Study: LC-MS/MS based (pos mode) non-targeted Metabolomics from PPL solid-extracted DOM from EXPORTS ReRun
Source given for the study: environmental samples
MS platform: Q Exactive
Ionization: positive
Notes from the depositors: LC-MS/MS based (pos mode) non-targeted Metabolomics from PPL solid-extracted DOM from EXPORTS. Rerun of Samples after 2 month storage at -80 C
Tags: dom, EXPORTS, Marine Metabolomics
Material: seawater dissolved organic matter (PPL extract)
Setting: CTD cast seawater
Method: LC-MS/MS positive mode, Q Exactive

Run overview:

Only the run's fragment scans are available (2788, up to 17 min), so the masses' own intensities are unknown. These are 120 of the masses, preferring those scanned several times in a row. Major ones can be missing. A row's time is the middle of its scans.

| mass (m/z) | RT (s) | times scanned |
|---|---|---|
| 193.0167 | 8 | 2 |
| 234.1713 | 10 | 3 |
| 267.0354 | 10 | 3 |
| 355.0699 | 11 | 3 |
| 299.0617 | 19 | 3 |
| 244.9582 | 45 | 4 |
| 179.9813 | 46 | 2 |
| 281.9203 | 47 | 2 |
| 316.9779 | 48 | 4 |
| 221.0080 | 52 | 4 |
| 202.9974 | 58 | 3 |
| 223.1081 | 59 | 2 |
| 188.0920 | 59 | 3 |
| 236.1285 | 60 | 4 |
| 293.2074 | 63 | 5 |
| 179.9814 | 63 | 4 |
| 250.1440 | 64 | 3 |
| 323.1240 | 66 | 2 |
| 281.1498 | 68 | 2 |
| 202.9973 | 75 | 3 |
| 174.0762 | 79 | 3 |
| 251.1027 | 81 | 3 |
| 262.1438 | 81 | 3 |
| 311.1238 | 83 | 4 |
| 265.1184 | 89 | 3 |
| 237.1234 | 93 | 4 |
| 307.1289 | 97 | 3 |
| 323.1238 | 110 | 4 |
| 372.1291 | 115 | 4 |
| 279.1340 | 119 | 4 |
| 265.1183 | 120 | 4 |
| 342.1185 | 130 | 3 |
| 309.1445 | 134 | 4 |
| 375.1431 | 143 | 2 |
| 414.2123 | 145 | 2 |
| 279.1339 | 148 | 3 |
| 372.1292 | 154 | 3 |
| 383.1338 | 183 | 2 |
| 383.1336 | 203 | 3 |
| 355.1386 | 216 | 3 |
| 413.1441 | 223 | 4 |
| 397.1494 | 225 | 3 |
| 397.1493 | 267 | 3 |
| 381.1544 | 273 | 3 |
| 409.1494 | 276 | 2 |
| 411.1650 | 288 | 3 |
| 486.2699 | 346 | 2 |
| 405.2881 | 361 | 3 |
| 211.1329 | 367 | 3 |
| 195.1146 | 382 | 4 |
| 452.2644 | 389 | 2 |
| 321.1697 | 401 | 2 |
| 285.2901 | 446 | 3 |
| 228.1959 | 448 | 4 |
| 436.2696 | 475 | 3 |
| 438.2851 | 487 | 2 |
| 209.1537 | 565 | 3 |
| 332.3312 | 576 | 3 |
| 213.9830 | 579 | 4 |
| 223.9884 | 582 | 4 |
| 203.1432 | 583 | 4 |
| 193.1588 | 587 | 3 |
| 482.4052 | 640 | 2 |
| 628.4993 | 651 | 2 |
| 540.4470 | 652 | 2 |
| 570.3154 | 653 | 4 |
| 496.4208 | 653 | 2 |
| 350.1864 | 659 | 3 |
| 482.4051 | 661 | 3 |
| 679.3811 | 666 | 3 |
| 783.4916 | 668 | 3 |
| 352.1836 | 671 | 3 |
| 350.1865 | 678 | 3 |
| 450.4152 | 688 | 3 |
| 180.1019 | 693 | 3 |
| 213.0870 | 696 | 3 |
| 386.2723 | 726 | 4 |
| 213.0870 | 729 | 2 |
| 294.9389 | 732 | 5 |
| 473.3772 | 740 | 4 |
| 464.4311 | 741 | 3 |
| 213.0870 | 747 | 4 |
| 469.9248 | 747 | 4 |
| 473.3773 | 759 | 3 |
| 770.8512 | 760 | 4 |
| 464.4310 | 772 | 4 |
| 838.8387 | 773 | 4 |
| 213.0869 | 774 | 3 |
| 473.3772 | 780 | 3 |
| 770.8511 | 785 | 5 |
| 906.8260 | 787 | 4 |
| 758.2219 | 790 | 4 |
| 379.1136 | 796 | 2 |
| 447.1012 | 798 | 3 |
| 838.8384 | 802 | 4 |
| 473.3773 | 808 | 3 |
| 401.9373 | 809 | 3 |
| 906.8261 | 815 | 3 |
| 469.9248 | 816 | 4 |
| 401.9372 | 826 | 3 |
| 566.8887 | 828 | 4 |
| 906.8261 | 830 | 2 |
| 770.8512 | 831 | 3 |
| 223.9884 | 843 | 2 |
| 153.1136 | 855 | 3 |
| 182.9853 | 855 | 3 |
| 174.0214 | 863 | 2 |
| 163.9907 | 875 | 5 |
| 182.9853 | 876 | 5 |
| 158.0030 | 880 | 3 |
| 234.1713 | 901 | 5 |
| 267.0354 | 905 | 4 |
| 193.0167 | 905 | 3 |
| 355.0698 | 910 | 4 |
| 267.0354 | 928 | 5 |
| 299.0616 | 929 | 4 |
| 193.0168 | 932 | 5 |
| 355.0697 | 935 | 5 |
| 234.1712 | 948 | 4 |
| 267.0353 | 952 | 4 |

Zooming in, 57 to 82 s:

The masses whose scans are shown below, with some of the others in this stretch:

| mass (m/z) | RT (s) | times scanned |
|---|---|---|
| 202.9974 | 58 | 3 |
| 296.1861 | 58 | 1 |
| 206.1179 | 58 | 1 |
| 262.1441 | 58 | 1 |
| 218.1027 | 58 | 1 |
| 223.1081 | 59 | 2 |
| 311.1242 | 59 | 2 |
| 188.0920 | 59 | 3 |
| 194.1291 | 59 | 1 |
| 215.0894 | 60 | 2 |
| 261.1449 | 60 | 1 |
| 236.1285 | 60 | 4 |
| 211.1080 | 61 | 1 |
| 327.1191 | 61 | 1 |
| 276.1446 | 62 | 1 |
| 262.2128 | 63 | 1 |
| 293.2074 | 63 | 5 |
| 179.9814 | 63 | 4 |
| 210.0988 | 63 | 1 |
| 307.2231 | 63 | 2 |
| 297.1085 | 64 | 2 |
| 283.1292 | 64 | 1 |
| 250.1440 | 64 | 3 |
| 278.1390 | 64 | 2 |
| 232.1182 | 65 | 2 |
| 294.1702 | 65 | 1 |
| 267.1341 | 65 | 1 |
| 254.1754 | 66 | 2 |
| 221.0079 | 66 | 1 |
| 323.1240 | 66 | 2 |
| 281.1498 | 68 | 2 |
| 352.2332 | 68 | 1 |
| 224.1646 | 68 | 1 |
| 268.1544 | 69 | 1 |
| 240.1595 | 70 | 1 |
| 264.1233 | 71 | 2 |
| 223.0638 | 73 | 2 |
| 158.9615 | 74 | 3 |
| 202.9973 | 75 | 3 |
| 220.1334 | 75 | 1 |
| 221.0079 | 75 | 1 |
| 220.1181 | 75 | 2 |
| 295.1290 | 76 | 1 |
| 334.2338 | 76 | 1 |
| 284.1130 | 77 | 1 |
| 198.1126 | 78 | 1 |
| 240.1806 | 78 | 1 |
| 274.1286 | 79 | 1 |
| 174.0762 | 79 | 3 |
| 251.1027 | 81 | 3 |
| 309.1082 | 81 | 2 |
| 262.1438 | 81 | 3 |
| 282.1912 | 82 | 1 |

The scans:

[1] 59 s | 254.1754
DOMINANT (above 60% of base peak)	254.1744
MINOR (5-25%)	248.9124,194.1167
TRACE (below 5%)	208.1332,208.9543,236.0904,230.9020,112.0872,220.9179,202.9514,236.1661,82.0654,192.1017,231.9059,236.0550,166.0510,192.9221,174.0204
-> Ion formula probably C14H24NO3+. This scan alone may not settle the call.

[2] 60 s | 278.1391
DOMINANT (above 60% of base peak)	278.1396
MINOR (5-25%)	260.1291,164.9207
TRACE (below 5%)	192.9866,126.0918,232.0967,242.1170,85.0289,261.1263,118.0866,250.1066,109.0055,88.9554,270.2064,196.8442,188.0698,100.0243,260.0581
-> Ion formula probably C15H20NO4+. This scan alone may not settle the call.

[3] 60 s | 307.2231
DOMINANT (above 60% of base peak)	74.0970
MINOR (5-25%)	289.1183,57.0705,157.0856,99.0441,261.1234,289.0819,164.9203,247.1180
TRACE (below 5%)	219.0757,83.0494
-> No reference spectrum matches. Candidate ion formulas, none certain: C14H31N2O5+ 0.09. Small ions: 99.0441 C5H7O2+, 74.0970 C4H12N+, 57.0705 C4H9+.

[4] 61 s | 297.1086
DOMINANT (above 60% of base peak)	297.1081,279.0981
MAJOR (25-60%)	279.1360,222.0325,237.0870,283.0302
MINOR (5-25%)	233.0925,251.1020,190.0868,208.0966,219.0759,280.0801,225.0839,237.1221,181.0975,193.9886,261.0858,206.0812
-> Ion formula probably C13H17N2O6+. This scan alone may not settle the call.
Peaks: 297.1081: C13H17N2O6+ (precursor); 279.0981: C13H15N2O5+ (H2O lost); 237.0870: C11H13N2O4+ (C2H4O2 lost); 233.0925: C12H13N2O3+ (CH2O2 + H2O lost); 208.0966: C11H14NO3+ (C2H3NO3 lost); 206.0812: C11H12NO3+ (C2H5NO3 lost); 190.0868: C11H12NO2+ (C2H5NO4 lost); 181.0975: C9H13N2O2+ (C4H4O4 lost)

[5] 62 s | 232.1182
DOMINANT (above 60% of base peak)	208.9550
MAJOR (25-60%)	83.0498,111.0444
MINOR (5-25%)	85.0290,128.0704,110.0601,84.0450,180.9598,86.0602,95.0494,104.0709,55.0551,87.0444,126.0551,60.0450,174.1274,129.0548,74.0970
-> Ion formula probably C10H18NO5+. Another ion of the same compound would help confirm this.
Peaks: 129.0548: C6H9O3+ (C4H9NO2 lost); 128.0704: C6H10NO2+ (C4H8O3 lost); 126.0551: C6H8NO2+ (C4H10O3 lost); 111.0444: C6H7O2+ (C4H11NO3 lost); 110.0601: C6H8NO+ (C4H10O4 lost); 104.0709: C4H10NO2+ (C6H8O3 lost); 95.0494: C6H7O+ (C4H11NO4 lost); 87.0444: C4H7O2+ (C6H11NO3 lost); 86.0602: C4H8NO+ (C6H10O4 lost); 85.0290: C4H5O2+ (C6H13NO3 lost); 84.0450: C4H6NO+ (C6H12O4 lost); 83.0498: C5H7O+ (C5H11NO4 lost); 74.0970: C4H12N+ (C6H6O5 lost); 60.0450: C2H6NO+ (C8H12O4 lost); 55.0551: C4H7+ (C6H11NO5 lost)

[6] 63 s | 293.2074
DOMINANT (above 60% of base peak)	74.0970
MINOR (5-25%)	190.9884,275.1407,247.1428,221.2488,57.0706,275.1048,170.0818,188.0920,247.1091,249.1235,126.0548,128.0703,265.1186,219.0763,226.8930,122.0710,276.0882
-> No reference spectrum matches. Formula: undetermined. Small ions: 74.0970 C4H12N+.

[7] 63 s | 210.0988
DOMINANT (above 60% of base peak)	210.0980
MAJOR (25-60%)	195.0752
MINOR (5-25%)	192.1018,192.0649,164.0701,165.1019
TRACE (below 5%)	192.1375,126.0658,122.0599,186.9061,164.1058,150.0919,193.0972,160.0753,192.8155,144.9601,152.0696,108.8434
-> C8H12N5O2+; most likely C8H11N5O2 as [M+H]+. No structure assigned. This scan alone may not settle the call.
Chance of each structure for C8H11N5O2 [M+H]+: 6% 8-Aminocaffeine, Cn1c(=O)c2c(nc(N)n2C)n(C)c1=O; 4% 8-hydroxy-6-imino-1,3,9-trimethylpurin-2-one, Cn1c(=N)c2nc(O)n(C)c2n(C)c1=O; 3% 2-amino-6-methoxy-7,9-dimethylpurin-8-one, COc1nc(N)nc2c1n(C)c(=O)n2C; 87% something else
Peaks: 210.0980: C8H12N5O2+ (precursor); 195.0752: C7H9N5O2+•; 193.0972: C8H11N5O+•; 192.0649: C8H8N4O2+•; 165.1019: C7H11N5+•; 164.0701: C7H8N4O+•; 126.0658: C5H8N3O+ (C3H4N2O lost)

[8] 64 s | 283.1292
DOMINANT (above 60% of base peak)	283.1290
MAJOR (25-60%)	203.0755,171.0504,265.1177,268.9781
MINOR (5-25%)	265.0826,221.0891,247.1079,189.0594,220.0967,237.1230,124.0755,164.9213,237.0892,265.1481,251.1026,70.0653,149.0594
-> Ion formula probably C13H19N2O5+. This scan alone may not settle the call.

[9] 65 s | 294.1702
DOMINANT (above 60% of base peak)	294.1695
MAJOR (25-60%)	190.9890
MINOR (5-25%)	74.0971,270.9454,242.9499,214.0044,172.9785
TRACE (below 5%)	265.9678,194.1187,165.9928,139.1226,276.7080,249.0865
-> Ion formula probably C16H24NO4+. This scan alone may not settle the call.

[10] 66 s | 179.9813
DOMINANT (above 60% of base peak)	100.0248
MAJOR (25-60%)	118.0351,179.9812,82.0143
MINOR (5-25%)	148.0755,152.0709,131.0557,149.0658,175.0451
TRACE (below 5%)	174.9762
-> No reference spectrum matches. Formula: undetermined. Losses from the precursor: SO3 to 100.0248.

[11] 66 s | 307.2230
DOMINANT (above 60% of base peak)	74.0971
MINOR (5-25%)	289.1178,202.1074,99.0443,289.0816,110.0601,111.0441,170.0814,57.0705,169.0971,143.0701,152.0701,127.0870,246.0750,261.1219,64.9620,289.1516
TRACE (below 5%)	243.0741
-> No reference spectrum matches. Candidate ion formulas, none certain: C14H31N2O5+ 0.17. Small ions: 99.0443 C5H7O2+, 74.0971 C4H12N+, 57.0705 C4H9+.

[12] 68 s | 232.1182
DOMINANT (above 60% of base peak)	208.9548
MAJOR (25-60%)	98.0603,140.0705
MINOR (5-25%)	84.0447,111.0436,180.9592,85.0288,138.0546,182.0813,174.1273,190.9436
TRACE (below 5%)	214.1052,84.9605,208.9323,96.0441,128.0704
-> Ion formula probably C10H18NO5+.

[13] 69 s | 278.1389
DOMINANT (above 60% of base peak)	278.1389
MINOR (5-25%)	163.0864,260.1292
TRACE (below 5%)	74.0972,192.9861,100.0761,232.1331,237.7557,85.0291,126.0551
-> Ion formula probably C15H20NO4+.
Peaks: 278.1389: C15H20NO4+ (precursor); 260.1292: C15H18NO3+ (H2O lost); 232.1331: C14H18NO2+ (CH2O2 lost); 126.0551: C6H8NO2+ (C9H12O2 lost); 100.0761: C5H10NO+ (C10H10O3 lost); 85.0291: C4H5O2+ (C11H15NO2 lost); 74.0972: C4H12N+

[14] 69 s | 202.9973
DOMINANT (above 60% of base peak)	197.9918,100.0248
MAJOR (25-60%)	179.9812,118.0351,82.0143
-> Probably not a sample metabolite as such: magnesium adduct ion, MgC4H7N2O4S+.

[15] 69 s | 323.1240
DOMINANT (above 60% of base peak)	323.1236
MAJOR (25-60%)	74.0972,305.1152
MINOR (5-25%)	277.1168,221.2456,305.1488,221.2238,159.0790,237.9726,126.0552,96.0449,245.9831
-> The ion is C15H19N2O6+. This scan alone may not settle the call.

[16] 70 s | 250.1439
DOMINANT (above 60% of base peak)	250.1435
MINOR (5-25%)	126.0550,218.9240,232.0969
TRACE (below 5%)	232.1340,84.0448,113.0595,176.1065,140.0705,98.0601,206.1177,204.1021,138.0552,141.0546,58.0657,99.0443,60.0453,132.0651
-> Ion formula probably C14H20NO3+.
Peaks: 250.1435: C14H20NO3+ (precursor); 232.1340: C14H18NO2+ (H2O lost); 206.1177: C12H16NO2+ (C2H4O lost); 204.1021: C12H14NO2+ (C2H6O lost); 141.0546: C7H9O3+ (C7H11N lost); 140.0705: C7H10NO2+ (C7H10O lost); 138.0552: C7H8NO2+ (C7H12O lost); 132.0651: C5H10NO3+ (C9H10 lost); 126.0550: C6H8NO2+ (C8H12O lost); 113.0595: C6H9O2+ (C8H11NO lost); 99.0443: C5H7O2+ (C9H13NO lost); 98.0601: C5H8NO+ (C9H12O2 lost); 84.0448: C4H6NO+ (C10H14O2 lost); 60.0453: C2H6NO+ (C12H14O2 lost); 58.0657: C3H8N+ (C11H12O3 lost)

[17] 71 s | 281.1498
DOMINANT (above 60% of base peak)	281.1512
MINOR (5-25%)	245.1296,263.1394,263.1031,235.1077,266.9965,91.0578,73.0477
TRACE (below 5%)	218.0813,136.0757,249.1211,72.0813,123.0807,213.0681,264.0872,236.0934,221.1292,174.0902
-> The ion is C14H21N2O4+. This scan alone may not settle the call.
Peaks: 281.1512: C14H21N2O4+ (precursor); 263.1394: C14H19N2O3+ (H2O lost); 245.1296: C14H17N2O2+ (2 H2O lost); 235.1077: C12H15N2O3+ (C2H6O lost); 221.1292: C12H17N2O2+ (C2H4O2 lost); 218.0813: C12H12NO3+; 136.0757: C8H10NO+ (C6H11NO3 lost); 123.0807: C8H11O+ (C6H10N2O3 lost); 72.0813: C4H10N+

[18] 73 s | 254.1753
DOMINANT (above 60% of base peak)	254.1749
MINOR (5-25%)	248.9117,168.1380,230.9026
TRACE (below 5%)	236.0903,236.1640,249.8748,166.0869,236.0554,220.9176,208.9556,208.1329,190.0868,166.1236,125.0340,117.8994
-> Ion formula probably C14H24NO3+. This scan alone may not settle the call.

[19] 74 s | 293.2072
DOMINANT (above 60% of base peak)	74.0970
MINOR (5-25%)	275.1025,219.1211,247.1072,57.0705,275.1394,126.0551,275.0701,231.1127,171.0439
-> Ion formula probably C13H29N2O5+. Another ion of the same compound would help confirm this.
Peaks: 126.0551: C6H8NO2+; 74.0970: C4H12N+; 57.0705: C4H9+

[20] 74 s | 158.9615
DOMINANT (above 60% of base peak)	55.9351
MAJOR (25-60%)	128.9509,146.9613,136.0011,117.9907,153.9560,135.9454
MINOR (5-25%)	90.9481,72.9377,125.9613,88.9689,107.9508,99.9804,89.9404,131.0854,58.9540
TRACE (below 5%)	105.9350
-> Reads as salt cluster ion.

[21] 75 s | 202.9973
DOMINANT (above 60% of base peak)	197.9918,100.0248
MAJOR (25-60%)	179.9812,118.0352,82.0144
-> Probably not a sample metabolite as such: magnesium adduct ion, MgC4H7N2O4S+.

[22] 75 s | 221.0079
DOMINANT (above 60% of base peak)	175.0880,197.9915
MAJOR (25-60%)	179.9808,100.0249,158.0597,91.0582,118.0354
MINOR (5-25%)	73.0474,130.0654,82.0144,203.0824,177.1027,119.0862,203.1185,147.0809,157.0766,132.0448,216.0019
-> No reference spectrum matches. Formula: undetermined.

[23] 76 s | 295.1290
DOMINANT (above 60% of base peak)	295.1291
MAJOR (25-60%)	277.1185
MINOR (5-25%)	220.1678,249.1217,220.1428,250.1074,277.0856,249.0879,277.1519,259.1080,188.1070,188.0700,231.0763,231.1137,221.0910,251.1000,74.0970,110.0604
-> C14H19N2O5+; most likely C14H18N2O5 as [M+H]+. No structure assigned.
Peaks: 295.1291: C14H19N2O5+ (precursor); 277.1185: C14H17N2O4+ (H2O lost); 259.1080: C14H15N2O3+ (2 H2O lost); 250.1074: C13H16NO4+ (CH3NO lost); 249.0879: C12H13N2O4+ (C2H6O lost); 231.1137: C13H15N2O2+ (CH2O2 + H2O lost); 231.0763: C12H11N2O3+; 188.1070: C12H14NO+ (C2H5NO4 lost); 110.0604: C6H8NO+ (C8H11NO4 lost); 74.0970: C4H12N+

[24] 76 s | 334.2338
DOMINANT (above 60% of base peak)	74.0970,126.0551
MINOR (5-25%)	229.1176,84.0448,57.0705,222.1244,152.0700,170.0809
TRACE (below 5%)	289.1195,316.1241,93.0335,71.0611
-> Ion formula probably C15H32N3O5+. Another ion of the same compound would help confirm this.
Peaks: 170.0809: C8H12NO3+; 126.0551: C6H8NO2+; 93.0335: C6H5O+; 84.0448: C4H6NO+; 74.0970: C4H12N+; 71.0611: C3H7N2+; 57.0705: C4H9+

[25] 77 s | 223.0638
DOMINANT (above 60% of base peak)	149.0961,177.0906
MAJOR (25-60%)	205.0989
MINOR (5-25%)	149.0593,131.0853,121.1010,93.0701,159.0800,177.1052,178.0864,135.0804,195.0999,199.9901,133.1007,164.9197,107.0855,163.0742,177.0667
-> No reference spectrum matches. Formula: undetermined. Small ions: 135.0804 C9H11O+, 107.0855 C8H11+, 93.0701 C7H9+.

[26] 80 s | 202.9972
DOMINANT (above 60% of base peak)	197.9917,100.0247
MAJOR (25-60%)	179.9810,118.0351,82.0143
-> Probably not a sample metabolite as such: magnesium adduct ion, MgC4H7N2O4S+.

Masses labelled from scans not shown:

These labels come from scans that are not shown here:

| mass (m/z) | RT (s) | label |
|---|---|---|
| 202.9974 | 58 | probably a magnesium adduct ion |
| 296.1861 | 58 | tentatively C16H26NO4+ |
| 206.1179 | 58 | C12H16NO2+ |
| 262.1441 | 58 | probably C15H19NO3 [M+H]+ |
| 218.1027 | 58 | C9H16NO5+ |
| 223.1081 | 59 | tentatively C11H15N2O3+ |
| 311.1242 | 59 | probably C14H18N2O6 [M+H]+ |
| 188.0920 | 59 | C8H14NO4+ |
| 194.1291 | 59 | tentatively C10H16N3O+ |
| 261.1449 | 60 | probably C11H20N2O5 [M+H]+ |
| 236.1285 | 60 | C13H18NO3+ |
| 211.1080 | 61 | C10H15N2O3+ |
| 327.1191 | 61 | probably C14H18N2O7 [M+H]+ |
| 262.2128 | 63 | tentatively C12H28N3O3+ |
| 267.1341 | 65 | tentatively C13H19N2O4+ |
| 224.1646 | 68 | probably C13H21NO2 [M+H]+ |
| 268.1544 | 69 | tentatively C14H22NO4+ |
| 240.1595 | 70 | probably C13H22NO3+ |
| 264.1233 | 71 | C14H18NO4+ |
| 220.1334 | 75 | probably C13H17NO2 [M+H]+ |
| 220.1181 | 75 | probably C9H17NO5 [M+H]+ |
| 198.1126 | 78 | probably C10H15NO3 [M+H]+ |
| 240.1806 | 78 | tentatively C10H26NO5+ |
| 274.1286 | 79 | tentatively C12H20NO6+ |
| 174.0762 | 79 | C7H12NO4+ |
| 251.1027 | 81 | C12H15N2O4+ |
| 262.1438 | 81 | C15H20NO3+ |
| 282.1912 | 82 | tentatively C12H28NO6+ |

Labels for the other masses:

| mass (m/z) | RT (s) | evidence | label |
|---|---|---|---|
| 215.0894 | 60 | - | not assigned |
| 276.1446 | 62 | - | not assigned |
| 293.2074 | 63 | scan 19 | tentatively C13H29N2O5+ |
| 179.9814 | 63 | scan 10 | not assigned |
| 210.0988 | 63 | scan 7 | probably C8H11N5O2 [M+H]+ |
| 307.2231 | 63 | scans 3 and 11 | not assigned |
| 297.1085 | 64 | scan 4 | tentatively C13H17N2O6+ |
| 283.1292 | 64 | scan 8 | tentatively C13H19N2O5+ |
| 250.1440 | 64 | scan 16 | tentatively C14H20NO3+ |
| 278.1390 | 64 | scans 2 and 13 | tentatively C15H20NO4+ |
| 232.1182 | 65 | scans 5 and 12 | tentatively C10H18NO5+ |
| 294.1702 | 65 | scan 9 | tentatively C16H24NO4+ |
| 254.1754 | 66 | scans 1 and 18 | tentatively C14H24NO3+ |
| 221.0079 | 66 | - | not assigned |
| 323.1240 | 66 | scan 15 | probably C15H19N2O6+ |
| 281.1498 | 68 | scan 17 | probably C14H21N2O4+ |
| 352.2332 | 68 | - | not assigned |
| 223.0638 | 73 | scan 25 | not assigned |
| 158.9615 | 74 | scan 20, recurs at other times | probably a salt cluster ion (perhaps background, or a peak's tail) |
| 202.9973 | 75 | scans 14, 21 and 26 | probably a magnesium adduct ion |
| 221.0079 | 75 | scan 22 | not assigned |
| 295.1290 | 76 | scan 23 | probably C14H18N2O5 [M+H]+ |
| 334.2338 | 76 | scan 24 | tentatively C15H32N3O5+ |
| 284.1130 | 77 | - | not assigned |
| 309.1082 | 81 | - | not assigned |